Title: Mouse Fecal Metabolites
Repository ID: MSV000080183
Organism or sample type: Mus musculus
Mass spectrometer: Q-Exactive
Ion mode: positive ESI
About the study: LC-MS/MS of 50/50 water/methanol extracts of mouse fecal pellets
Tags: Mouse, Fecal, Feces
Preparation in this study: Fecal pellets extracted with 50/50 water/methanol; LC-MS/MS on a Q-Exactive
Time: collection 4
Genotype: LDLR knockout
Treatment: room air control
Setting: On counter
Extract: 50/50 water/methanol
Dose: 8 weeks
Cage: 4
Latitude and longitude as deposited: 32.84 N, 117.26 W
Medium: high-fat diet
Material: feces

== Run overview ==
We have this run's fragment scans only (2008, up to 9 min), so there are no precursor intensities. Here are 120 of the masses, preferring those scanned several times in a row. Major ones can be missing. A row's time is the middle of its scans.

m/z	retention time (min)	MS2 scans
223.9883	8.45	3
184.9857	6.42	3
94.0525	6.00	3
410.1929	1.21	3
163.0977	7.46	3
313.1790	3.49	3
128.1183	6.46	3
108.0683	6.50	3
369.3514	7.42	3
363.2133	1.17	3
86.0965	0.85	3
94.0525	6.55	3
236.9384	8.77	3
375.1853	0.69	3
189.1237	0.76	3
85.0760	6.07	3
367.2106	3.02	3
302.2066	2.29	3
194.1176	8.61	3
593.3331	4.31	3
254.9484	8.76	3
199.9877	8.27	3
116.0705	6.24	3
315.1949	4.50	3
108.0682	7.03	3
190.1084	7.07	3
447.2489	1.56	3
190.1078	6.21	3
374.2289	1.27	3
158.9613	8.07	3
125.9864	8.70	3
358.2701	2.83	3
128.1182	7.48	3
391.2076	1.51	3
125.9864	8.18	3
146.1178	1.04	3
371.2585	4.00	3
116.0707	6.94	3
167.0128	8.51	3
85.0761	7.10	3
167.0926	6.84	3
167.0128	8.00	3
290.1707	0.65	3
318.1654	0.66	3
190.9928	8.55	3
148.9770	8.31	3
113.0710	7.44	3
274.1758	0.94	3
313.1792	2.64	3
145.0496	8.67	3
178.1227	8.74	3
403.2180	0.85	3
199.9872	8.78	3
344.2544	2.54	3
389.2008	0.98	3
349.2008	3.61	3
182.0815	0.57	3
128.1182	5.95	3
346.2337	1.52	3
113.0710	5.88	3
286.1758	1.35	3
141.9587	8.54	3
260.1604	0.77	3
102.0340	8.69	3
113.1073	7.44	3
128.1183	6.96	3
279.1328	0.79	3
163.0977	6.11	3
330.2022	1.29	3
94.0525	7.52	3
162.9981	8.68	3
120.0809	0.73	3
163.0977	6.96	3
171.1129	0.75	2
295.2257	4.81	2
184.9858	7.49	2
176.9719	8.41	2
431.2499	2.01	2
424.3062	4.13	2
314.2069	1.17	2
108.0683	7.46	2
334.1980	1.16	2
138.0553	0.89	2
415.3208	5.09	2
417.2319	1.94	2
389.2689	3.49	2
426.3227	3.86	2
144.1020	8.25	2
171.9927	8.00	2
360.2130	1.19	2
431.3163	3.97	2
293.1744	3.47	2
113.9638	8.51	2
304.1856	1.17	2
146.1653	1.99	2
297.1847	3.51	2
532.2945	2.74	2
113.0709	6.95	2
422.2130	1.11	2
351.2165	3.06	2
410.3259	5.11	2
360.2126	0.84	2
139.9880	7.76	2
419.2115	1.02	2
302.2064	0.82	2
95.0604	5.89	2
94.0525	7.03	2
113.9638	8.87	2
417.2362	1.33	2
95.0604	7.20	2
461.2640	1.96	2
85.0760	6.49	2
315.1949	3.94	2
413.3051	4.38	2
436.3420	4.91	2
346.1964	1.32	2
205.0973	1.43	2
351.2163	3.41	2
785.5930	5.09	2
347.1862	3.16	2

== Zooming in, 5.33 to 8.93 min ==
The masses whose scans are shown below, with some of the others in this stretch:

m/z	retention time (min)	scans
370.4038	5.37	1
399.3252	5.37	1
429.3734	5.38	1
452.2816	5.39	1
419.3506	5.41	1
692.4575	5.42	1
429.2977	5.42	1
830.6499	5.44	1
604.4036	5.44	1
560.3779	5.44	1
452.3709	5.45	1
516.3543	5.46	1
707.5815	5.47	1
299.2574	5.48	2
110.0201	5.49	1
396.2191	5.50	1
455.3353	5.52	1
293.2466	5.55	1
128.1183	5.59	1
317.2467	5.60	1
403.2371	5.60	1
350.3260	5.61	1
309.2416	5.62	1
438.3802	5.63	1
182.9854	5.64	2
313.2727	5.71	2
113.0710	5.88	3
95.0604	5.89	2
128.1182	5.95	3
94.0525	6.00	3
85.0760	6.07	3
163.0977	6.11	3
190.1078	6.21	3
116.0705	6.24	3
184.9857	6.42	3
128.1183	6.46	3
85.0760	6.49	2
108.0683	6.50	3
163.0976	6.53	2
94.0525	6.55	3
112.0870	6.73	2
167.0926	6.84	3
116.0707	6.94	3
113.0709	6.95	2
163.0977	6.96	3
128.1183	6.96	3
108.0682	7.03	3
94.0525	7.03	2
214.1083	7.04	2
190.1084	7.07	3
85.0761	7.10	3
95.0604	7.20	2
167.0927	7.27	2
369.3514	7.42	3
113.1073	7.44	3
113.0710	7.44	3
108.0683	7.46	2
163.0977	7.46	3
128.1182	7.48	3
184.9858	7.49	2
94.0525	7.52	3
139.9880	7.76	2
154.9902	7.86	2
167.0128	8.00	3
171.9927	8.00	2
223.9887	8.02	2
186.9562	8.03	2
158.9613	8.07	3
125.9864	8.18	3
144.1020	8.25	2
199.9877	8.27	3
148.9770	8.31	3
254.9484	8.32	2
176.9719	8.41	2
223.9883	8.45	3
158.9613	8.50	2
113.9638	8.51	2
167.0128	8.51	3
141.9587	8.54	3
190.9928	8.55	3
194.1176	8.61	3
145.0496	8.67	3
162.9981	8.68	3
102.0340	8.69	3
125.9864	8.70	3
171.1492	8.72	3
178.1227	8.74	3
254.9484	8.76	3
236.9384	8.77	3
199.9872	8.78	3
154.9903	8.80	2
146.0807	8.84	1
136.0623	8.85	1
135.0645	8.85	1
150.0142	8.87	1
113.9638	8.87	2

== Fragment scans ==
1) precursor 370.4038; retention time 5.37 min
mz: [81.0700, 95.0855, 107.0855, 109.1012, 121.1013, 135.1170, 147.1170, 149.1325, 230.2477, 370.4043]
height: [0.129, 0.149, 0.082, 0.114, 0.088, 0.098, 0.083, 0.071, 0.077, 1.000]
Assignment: Formula candidates: C24H52NO+ 0.71. If right, neutral C24H51NO, [M+H]+. Under C24H52NO+: fragment formulas: 230.2477 C14H32NO+, 109.1012 C8H13+, 95.0855 C7H11+, 81.0700 C6H9+.

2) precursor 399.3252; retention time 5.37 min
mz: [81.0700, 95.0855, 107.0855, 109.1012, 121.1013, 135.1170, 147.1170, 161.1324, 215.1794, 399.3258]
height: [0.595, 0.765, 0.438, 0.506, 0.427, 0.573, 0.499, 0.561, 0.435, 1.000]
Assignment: C27H43O2+; most likely C27H46O4 as [M+H-2H2O]+. No structure assigned. (p = 0.74). Likely class: Steroids and steroid derivatives.
Assigned peaks:
  399.3258: C27H43O2+ (precursor)
  215.1794: C16H23+
  161.1324: C12H17+
  147.1170: C11H15+
  135.1170: C10H15+
  121.1013: C9H13+
  109.1012: C8H13+
  107.0855: C8H11+
  95.0855: C7H11+
  81.0700: C6H9+
Possible structures (probability):
  3beta,7beta-Dihydroxy-5beta-cholestan-26-oic acid, CC(CCCC(C)C1CCC2C3C(O)CC4CC(O)CCC4(C)C3CCC12C)C(=O)O as [M+H-2H2O]+: 21%
  3-hydroxy-5-cholestenoic acid, CC(CCCC(C)C1CCC2C3CC=C4CC(O)CCC4(C)C3CCC12C)C(=O)O as [M+H-H2O]+: 20%
  not listed: 59%

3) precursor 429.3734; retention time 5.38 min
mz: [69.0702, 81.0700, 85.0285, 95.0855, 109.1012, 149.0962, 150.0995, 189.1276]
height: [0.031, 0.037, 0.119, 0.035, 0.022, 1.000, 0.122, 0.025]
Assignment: C29H49O2+; most likely C29H48O2 as [M+H]+. No structure assigned. (p = 0.71). Likely class: Prenol lipids.
Assigned peaks:
  149.0962: C10H13O+
  85.0285: C4H5O2+
Possible structures for C29H48O2 [M+H]+ (probability):
  CC(=CCCC(C)CCCC1(C)CCc2c(C)c(O)c(C)c(C)c2O1)CCCC(C)C: 10%
  Cc1cc(C)c2c(c1C)OC(C)(CCCC(C)CCCC(C)CCCC1(C)CO1)CC2 (in silico): 3%
  not listed: 87%

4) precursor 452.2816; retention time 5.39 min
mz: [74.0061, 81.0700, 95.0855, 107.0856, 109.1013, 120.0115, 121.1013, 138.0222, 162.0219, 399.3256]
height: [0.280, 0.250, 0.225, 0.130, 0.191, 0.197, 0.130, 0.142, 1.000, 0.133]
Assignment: Tentatively CC(=O)NC(CS(=O)CC=C(C)CCC=C(C)CCC=C(C)CCC=C(C)C)C(=O)O (C25H41NO4S, [M+H]+). (p = 0.51).
Assigned peaks:
  162.0219: C5H8NO3S+
  138.0222: C3H8NO3S+
  121.1013: C9H13+
  120.0115: C3H6NO2S+
  109.1013: C8H13+
  107.0856: C8H11+
  95.0855: C7H11+
  81.0700: C6H9+
  74.0061: C2H4NS+
Possible structures for C25H41NO4S [M+H]+ (probability):
  CC(=O)NC(CS(=O)CC=C(C)CCC=C(C)CCC=C(C)CCC=C(C)C)C(=O)O: 51%
  not listed: 49%

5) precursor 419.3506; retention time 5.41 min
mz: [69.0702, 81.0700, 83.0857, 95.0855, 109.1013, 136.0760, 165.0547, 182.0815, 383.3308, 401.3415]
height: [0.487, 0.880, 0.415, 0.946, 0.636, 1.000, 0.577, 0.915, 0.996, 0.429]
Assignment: Ion formula C27H47O3+; adduct and structure open. (p = 1.00).
Assigned peaks:
  401.3415: C27H45O2+ (H2O lost)
  383.3308: C27H43O+ (2 H2O lost)
  165.0547: C9H9O3+
  109.1013: C8H13+
  95.0855: C7H11+
  83.0857: C6H11+
  81.0700: C6H9+
  69.0702: C5H9+
Possible structures for C27H46O3 [M+H]+ (probability):
  7alpha,25-dihydroxycholesterol, CC(CCCC(C)(C)O)C1CCC2C3C(O)C=C4CC(O)CCC4(C)C3CCC12C: 17%
  CC(CCCC(C)(C)O)C1CCC2C(=CC=C3CC(O)C(C)C(O)C3)CCCC21C: 4%
  1,25-Dihydroxycholesterol, CC(CCCC(C)(C)O)C1CCC2C3CC=C4CC(O)CC(O)C4(C)C3CCC12C: 3%
  not listed: 76%

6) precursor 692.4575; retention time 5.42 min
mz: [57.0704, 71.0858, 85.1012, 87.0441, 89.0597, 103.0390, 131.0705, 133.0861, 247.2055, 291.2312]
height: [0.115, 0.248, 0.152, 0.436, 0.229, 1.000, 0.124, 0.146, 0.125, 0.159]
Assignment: [M+NH4]+ of C35H62O12; a weak lead is CCCCCCCCCc1ccc(OCCOCCOCCOCCOCCOCCOCCOCCOCCOCC(=O)O)cc1 or something close to it. (p = 0.53).
Assigned peaks:
  291.2312: C19H31O2+
  247.2055: C17H27O+
  133.0861: C6H13O3+
  131.0705: C6H11O3+
  103.0390: C4H7O3+
  89.0597: C4H9O2+
  87.0441: C4H7O2+
  85.1012: C6H13+
  71.0858: C5H11+
  57.0704: C4H9+
Possible structures for C35H62O12 [M+NH4]+ (probability):
  CCCCCCCCCc1ccc(OCCOCCOCCOCCOCCOCCOCCOCCOCCOCC(=O)O)cc1: 42%
  CCC(C)CCC(CC)c1ccc(OCCOCCOCCOCCOCCOCCOCCOCCOCCOCC(=O)O)cc1: 6%
  not listed: 52%

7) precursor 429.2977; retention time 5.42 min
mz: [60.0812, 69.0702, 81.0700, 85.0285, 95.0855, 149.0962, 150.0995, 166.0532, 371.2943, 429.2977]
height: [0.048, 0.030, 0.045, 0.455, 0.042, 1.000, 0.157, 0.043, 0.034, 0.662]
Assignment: Likely Methyl Deoxycholate, COC(=O)CCC(C)C1CCC2C3CCC4CC(O)CCC4(C)C3CC(O)C12C or a close isomer (C25H42O4, [M+Na]+). (p = 0.82). Likely class: Steroids and steroid derivatives. This ion alone may not settle the call.
Assigned peaks:
  429.2977: C25H42NaO4+ (precursor)
  149.0962: C10H13O+
  95.0855: C7H11+
  85.0285: C4H5O2+
  81.0700: C6H9+

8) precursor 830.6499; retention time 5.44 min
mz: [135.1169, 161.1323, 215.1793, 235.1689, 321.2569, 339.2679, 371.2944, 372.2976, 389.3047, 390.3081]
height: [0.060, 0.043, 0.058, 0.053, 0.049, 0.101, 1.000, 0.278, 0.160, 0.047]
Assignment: Tentative composition C50H88NO8+. (p = 0.65).
Assigned peaks:
  389.3047: C25H41O3+
  371.2944: C25H39O2+
  339.2679: C24H35O+
  321.2569: C24H33+
  235.1689: C15H23O2+
  215.1793: C16H23+
  161.1323: C12H17+
  135.1169: C10H15+

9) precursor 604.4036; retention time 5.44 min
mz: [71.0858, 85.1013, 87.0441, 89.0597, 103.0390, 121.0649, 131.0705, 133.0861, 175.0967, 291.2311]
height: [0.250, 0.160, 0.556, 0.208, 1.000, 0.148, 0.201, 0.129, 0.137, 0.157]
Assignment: [M+NH4]+ of C31H54O10; a weak lead is CCCCCCCCCc1ccc(OCCOCCOCCOCCOCCOCCOCCOCC(=O)O)cc1 or something close to it. (p = 0.52). Likely class: Phenol ethers.
Assigned peaks:
  291.2311: C19H31O2+
  175.0967: C8H15O4+
  133.0861: C6H13O3+
  131.0705: C6H11O3+
  121.0649: C8H9O+
  103.0390: C4H7O3+
  89.0597: C4H9O2+
  87.0441: C4H7O2+
  85.1013: C6H13+
  71.0858: C5H11+
Possible structures for C31H54O10 [M+NH4]+ (probability):
  CCCCCCCCCc1ccc(OCCOCCOCCOCCOCCOCCOCCOCC(=O)O)cc1: 39%
  CCC(C)CCC(CC)c1ccc(OCCOCCOCCOCCOCCOCCOCCOCC(=O)O)cc1: 5%
  CCCCCCC(C)(C)c1ccc(OCCOCCOCCOCCOCCOCCOCCOCC(=O)O)cc1 (in silico): 3%
  not listed: 53%

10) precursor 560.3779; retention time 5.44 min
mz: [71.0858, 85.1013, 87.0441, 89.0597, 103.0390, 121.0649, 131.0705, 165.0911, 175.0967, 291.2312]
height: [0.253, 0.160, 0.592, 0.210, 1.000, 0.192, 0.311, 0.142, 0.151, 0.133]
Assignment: [M+NH4]+ of C29H50O9; a weak lead is CCCCCCCCCc1ccc(OCCOCCOCCOCCOCCOCCOCC(=O)O)cc1 or something close to it. (p = 0.52).
Assigned peaks:
  291.2312: C19H31O2+
  175.0967: C8H15O4+
  165.0911: C10H13O2+
  131.0705: C6H11O3+
  121.0649: C8H9O+
  103.0390: C4H7O3+
  89.0597: C4H9O2+
  87.0441: C4H7O2+
  85.1013: C6H13+
  71.0858: C5H11+
Possible structures for C29H50O9 [M+NH4]+ (probability):
  CCCCCCCCCc1ccc(OCCOCCOCCOCCOCCOCCOCC(=O)O)cc1: 36%
  CCC(C)CCC(CC)c1ccc(OCCOCCOCCOCCOCCOCCOCC(=O)O)cc1: 8%
  not listed: 56%

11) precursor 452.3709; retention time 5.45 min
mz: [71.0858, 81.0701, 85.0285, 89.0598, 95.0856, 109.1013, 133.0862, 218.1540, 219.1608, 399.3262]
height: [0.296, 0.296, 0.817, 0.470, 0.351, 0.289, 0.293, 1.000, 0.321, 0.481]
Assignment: Elutes with scan 2, and together they fit one molecule, C27H46O4, as [M+H-2H2O]+ there and [M+NH4]+ here. So this ion is probably C27H50NO4+.
Assigned peaks:
  399.3262: C27H43O2+ (2 H2O + NH3 lost)
  219.1608: C14H21NO+•
  218.1540: C14H20NO+
  109.1013: C8H13+
  95.0856: C7H11+
  85.0285: C4H5O2+
  81.0701: C6H9+
  71.0858: C5H11+

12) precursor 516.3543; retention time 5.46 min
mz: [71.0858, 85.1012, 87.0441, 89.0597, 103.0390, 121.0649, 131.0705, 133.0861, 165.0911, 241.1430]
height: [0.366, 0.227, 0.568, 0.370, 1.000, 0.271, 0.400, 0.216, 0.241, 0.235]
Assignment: [M+NH4]+ of C27H46O8; a weak lead is CCCCCCCCCc1ccc(OCCOCCOCCOCCOCCOCC(=O)O)cc1 or something close to it. (p = 0.52).
Assigned peaks:
  241.1430: C13H21O4+
  165.0911: C10H13O2+
  131.0705: C6H11O3+
  121.0649: C8H9O+
  103.0390: C4H7O3+
  87.0441: C4H7O2+
  85.1012: C6H13+
  71.0858: C5H11+
Possible structures for C27H46O8 [M+NH4]+ (probability):
  CCCCCCCCCc1ccc(OCCOCCOCCOCCOCCOCC(=O)O)cc1: 42%
  CCC(C)CCC(CC)c1ccc(OCCOCCOCCOCCOCCOCC(=O)O)cc1: 8%
  not listed: 50%

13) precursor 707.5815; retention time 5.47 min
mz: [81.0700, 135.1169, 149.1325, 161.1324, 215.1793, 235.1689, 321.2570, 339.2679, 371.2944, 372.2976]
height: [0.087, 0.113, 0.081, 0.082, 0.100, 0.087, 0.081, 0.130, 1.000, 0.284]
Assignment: Formula candidates: C43H79O7+ 0.68. If right, neutral C43H78O7, [M+H]+. Under C43H79O7+: fragment formulas: 371.2944 C25H39O2+, 339.2679 C24H35O+, 321.2570 C24H33+, 235.1689 C15H23O2+, 215.1793 C16H23+, 161.1324 C12H17+, 149.1325 C11H17+, 135.1169 C10H15+, 81.0700 C6H9+.

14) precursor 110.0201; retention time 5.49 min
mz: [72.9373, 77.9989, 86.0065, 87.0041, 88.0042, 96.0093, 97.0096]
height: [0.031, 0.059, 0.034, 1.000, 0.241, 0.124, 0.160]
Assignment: Likely inorganic or metal-containing ion. A better scan would help confirm this. (p = 0.89)

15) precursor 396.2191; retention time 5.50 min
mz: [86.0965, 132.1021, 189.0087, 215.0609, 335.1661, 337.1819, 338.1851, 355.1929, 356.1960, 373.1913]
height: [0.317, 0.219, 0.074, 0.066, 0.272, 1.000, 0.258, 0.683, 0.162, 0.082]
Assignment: Formula candidates: C21H34NO4S+ 0.44; C24H30NO4+ 0.12. By mass alone: 86.0965 C5H12N+.

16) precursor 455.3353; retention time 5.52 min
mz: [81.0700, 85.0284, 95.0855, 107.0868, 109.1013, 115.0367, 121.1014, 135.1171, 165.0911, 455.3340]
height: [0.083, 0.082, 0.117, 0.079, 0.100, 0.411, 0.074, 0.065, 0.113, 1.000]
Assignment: By mass alone: 135.1171 C10H15+, 121.1014 C9H13+, 109.1013 C8H13+, 95.0855 C7H11+, 85.0284 C4H5O2+, 81.0700 C6H9+.

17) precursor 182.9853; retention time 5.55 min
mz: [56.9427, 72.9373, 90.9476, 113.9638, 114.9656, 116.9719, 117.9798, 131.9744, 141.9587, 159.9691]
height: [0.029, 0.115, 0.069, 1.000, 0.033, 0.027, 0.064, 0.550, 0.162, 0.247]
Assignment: Likely inorganic or metal-containing ion. (p = 0.80)

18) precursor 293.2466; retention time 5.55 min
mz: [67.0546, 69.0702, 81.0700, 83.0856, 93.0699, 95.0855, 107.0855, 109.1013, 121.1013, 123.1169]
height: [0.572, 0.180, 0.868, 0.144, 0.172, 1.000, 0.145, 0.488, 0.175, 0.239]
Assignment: A weak lead: FA 18:3 methyl ester, C19H32O2, [M+H]+. (p = 0.59).
Assigned peaks:
  123.1169: C9H15+
  121.1013: C9H13+
  109.1013: C8H13+
  107.0855: C8H11+
  95.0855: C7H11+
  93.0699: C7H9+
  83.0856: C6H11+
  81.0700: C6H9+
  69.0702: C5H9+
  67.0546: C5H7+

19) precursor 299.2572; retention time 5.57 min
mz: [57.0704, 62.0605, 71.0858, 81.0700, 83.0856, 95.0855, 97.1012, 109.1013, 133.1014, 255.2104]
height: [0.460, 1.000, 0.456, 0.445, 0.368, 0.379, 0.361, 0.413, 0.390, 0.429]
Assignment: Ion formula C18H35O3+; adduct and structure open. (p = 1.00). Likely class: Fatty Acyls.
Assigned peaks:
  133.1014: C10H13+
  109.1013: C8H13+
  97.1012: C7H13+
  95.0855: C7H11+
  83.0856: C6H11+
  81.0700: C6H9+
  71.0858: C5H11+
  57.0704: C4H9+
Possible structures for C18H34O3 [M+H]+ (probability):
  10-Oxooctadecanoic acid, CCCCCCCCC(=O)CCCCCCCCC(=O)O: 12%
  FA 18:1+1O, CCCCCCCCC1OC1CCCCCCCC(=O)O: 7%
  not listed: 81%

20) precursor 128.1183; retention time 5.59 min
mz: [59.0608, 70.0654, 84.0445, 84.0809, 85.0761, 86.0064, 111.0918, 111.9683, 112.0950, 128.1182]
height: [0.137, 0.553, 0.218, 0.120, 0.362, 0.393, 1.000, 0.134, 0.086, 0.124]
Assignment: C6H14N3+; most likely C6H13N3 as [M+H]+. No structure assigned. (p = 0.80).
Assigned peaks:
  128.1182: C6H14N3+ (precursor)
  111.0918: C6H11N2+ (NH3 lost)
  85.0761: C4H9N2+ (C2H5N lost)
  84.0809: C5H10N+ (CH4N2 lost)
  70.0654: C4H8N+ (C2H6N2 lost)
  59.0608: C2H7N2+ (C4H7N lost)

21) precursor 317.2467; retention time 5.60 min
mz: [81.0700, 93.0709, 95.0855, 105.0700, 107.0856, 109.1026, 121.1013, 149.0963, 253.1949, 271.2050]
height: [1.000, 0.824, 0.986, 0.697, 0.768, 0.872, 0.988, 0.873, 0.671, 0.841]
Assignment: A weak lead: FA 19:5 ethyl ester, C21H32O2, [M+H]+. (p = 0.60).
Assigned peaks:
  271.2050: C19H27O+ (C2H6O lost)
  253.1949: C19H25+
  149.0963: C10H13O+
  121.1013: C9H13+
  107.0856: C8H11+
  105.0700: C8H9+
  95.0855: C7H11+
  93.0709: C7H9+
  81.0700: C6H9+

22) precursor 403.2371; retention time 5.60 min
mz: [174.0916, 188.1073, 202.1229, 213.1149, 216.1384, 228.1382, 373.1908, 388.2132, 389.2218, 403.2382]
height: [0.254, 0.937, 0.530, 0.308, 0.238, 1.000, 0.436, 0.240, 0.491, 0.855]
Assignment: The ion at 202.1229 would be the monomer if this is a proton-bound dimer.

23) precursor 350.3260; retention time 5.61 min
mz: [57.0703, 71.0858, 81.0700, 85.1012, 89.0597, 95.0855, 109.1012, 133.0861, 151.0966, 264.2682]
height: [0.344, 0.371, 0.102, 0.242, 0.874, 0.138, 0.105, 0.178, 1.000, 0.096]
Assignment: [M+NH4]+ of C19H40O4; a weak lead is 2-[2-(2-tridecoxyethoxy)ethoxy]ethanol, CCCCCCCCCCCCCOCCOCCOCCO or something close to it. (p = 0.56). Likely class: Organooxygen compounds.
Assigned peaks:
  264.2682: C18H34N+
  151.0966: C6H15O4+
  109.1012: C8H13+
  95.0855: C7H11+
  85.1012: C6H13+
  81.0700: C6H9+
  71.0858: C5H11+
  57.0703: C4H9+

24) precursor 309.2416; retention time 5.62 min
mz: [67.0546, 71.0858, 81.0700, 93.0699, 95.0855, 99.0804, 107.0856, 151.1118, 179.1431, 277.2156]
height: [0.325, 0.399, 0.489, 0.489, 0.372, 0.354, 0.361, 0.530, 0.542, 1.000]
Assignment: Probably FA 18:3;O methyl ester, C19H32O3, as [M+H]+. (p = 0.74).
Assigned peaks:
  277.2156: C18H29O2+ (CH4O lost)
  179.1431: C12H19O+
  151.1118: C10H15O+
  107.0856: C8H11+
  99.0804: C6H11O+
  95.0855: C7H11+
  93.0699: C7H9+
  81.0700: C6H9+
  71.0858: C5H11+
  67.0546: C5H7+

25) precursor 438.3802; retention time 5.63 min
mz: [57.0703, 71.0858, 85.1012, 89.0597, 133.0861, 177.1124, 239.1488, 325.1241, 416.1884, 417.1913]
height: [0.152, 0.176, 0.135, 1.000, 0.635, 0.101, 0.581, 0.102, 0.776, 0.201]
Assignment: C23H52NO6+; most likely C23H48O6 as [M+NH4]+. No structure assigned. (p = 0.91). Likely class: Organooxygen compounds. A better scan would help confirm this.
Assigned peaks:
  239.1488: C10H23O6+
  85.1012: C6H13+
  71.0858: C5H11+
  57.0703: C4H9+

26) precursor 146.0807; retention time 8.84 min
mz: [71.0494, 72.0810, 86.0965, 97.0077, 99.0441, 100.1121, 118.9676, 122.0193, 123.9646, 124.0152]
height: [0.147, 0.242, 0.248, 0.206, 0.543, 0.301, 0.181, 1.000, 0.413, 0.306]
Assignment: Ion formula C6H12NO3+; adduct and structure open. Some main peaks are unassigned, so the spectrum may be mixed.

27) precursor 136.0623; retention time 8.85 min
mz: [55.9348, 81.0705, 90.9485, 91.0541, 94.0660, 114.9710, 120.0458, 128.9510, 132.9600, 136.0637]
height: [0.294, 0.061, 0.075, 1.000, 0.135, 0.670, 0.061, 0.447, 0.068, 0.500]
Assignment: By mass alone: 94.0660 C6H8N+, 91.0541 C7H7+.

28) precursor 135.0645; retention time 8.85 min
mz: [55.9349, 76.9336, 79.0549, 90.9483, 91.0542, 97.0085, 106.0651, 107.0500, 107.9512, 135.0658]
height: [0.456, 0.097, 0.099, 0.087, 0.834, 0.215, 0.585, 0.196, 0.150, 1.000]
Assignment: No confident match or formula.

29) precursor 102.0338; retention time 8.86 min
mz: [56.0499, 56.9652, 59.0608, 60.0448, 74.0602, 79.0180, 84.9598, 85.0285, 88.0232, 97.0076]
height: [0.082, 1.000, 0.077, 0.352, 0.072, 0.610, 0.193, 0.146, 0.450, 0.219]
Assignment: Unassigned.

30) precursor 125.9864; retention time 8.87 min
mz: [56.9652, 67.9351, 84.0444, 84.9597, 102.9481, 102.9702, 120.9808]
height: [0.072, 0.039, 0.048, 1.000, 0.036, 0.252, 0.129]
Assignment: Probably not a sample metabolite as such: calcium adduct ion, CaC3H4NO2+. (p = 0.65)

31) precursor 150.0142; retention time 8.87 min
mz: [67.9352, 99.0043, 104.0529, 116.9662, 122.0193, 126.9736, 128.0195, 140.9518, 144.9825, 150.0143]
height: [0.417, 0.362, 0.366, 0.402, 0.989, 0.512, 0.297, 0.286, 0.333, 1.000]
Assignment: Likely inorganic or metal-containing ion. A better scan would help confirm this. (p = 0.78)

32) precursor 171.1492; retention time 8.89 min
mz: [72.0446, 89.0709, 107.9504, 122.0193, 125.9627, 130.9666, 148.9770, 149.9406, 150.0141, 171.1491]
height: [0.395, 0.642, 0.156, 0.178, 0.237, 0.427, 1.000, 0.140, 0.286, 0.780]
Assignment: Tentative composition C9H19N2O+. Some main peaks are unassigned, so the spectrum may be mixed.

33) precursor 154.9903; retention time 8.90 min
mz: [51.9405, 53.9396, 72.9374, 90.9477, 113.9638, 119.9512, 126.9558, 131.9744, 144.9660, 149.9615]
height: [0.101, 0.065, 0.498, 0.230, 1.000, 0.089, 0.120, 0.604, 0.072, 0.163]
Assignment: Likely inorganic or metal-containing ion. (p = 0.80)

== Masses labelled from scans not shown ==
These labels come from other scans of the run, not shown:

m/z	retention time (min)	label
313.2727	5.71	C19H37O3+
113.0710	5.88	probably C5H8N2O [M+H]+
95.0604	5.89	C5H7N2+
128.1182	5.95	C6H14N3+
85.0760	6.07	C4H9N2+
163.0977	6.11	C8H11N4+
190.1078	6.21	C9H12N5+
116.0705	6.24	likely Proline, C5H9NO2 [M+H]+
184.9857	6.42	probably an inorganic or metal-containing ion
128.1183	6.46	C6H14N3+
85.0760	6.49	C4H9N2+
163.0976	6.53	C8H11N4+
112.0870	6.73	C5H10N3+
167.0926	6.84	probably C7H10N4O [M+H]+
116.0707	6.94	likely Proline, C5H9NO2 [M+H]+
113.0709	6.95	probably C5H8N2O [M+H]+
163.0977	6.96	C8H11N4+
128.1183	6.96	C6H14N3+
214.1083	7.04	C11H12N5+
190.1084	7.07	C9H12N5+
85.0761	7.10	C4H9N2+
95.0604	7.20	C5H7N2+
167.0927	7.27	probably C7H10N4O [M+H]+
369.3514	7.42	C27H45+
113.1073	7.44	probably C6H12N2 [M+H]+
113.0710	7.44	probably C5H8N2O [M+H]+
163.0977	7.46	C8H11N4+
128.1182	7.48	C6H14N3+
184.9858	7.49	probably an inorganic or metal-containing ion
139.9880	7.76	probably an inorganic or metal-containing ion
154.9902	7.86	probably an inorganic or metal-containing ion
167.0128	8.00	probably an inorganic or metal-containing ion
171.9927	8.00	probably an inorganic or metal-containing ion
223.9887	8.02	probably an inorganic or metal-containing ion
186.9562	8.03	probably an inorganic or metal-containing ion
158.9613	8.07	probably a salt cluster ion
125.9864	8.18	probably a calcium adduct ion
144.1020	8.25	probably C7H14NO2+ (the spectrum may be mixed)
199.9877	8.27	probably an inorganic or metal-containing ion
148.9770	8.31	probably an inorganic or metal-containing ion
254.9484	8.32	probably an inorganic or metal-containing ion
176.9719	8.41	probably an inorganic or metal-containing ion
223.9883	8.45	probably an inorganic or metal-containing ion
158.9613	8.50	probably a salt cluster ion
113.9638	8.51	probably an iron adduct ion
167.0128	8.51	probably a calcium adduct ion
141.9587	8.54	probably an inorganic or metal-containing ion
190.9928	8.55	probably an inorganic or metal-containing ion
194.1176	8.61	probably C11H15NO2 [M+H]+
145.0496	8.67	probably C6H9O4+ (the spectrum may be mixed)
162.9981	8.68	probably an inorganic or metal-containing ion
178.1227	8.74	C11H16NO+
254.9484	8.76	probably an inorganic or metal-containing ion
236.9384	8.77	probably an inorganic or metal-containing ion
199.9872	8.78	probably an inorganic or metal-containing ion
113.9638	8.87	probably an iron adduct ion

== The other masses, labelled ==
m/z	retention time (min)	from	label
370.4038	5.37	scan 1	no label
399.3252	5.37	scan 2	probably C27H46O4 [M+H-2H2O]+
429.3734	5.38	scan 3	probably C29H48O2 [M+H]+
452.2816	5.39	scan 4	tentatively CC(=O)NC(CS(=O)CC=C(C)CCC=C(C)CCC=C(C)CCC=C(C)C)C(=O)O, C25H41NO4S [M+H]+
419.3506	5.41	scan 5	C27H47O3+
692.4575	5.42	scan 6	tentatively CCCCCCCCCc1ccc(OCCOCCOCCOCCOCCOCCOCCOCCOCCOCC(=O)O)cc1 or an isomer, C35H62O12 [M+NH4]+, usually a lab contaminant
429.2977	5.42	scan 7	likely Methyl Deoxycholate or an isomer, C25H42O4 [M+Na]+
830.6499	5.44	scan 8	tentatively C50H88NO8+
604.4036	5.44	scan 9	tentatively CCCCCCCCCc1ccc(OCCOCCOCCOCCOCCOCCOCCOCC(=O)O)cc1 or an isomer, C31H54O10 [M+NH4]+, usually a lab contaminant
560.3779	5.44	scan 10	tentatively CCCCCCCCCc1ccc(OCCOCCOCCOCCOCCOCCOCC(=O)O)cc1 or an isomer, C29H50O9 [M+NH4]+, usually a lab contaminant
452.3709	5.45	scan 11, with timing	probably [M+NH4]+ of the molecule that gives 399.3252 (C27H46O4)
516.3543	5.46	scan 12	tentatively CCCCCCCCCc1ccc(OCCOCCOCCOCCOCCOCC(=O)O)cc1 or an isomer, C27H46O8 [M+NH4]+, usually a lab contaminant
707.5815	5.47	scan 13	no label
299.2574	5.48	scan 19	C18H35O3+
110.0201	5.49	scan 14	probably an inorganic or metal-containing ion
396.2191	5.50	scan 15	no label
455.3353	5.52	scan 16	no label
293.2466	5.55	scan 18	tentatively FA 18:3 methyl ester, C19H32O2 [M+H]+
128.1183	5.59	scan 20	probably C6H13N3 [M+H]+
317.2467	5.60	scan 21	tentatively FA 19:5 ethyl ester, C21H32O2 [M+H]+
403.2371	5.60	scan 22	no label
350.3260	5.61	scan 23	tentatively 2-[2-(2-tridecoxyethoxy)ethoxy]ethanol or an isomer, C19H40O4 [M+NH4]+, usually a lab contaminant
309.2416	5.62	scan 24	likely FA 18:3;O methyl ester, C19H32O3 [M+H]+
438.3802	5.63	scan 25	probably C23H48O6 [M+NH4]+
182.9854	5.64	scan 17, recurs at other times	probably an inorganic or metal-containing ion (perhaps background, or a peak's tail)
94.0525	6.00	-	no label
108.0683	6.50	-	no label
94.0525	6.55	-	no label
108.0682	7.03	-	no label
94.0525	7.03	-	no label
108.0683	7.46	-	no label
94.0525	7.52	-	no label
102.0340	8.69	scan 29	no label
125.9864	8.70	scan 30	probably a calcium adduct ion
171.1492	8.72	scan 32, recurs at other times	tentatively C9H19N2O+ (the spectrum may be mixed) (perhaps background, or a peak's tail)
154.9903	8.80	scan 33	probably an inorganic or metal-containing ion
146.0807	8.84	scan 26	probably C6H12NO3+ (the spectrum may be mixed)
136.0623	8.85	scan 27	no label
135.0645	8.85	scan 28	no label
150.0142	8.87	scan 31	probably an inorganic or metal-containing ion

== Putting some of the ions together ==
- At 5.37 min, 2 masses probably come from one molecule, C27H46O4: 399.3252 [M+H-2H2O]+ and 452.3709 [M+NH4]+.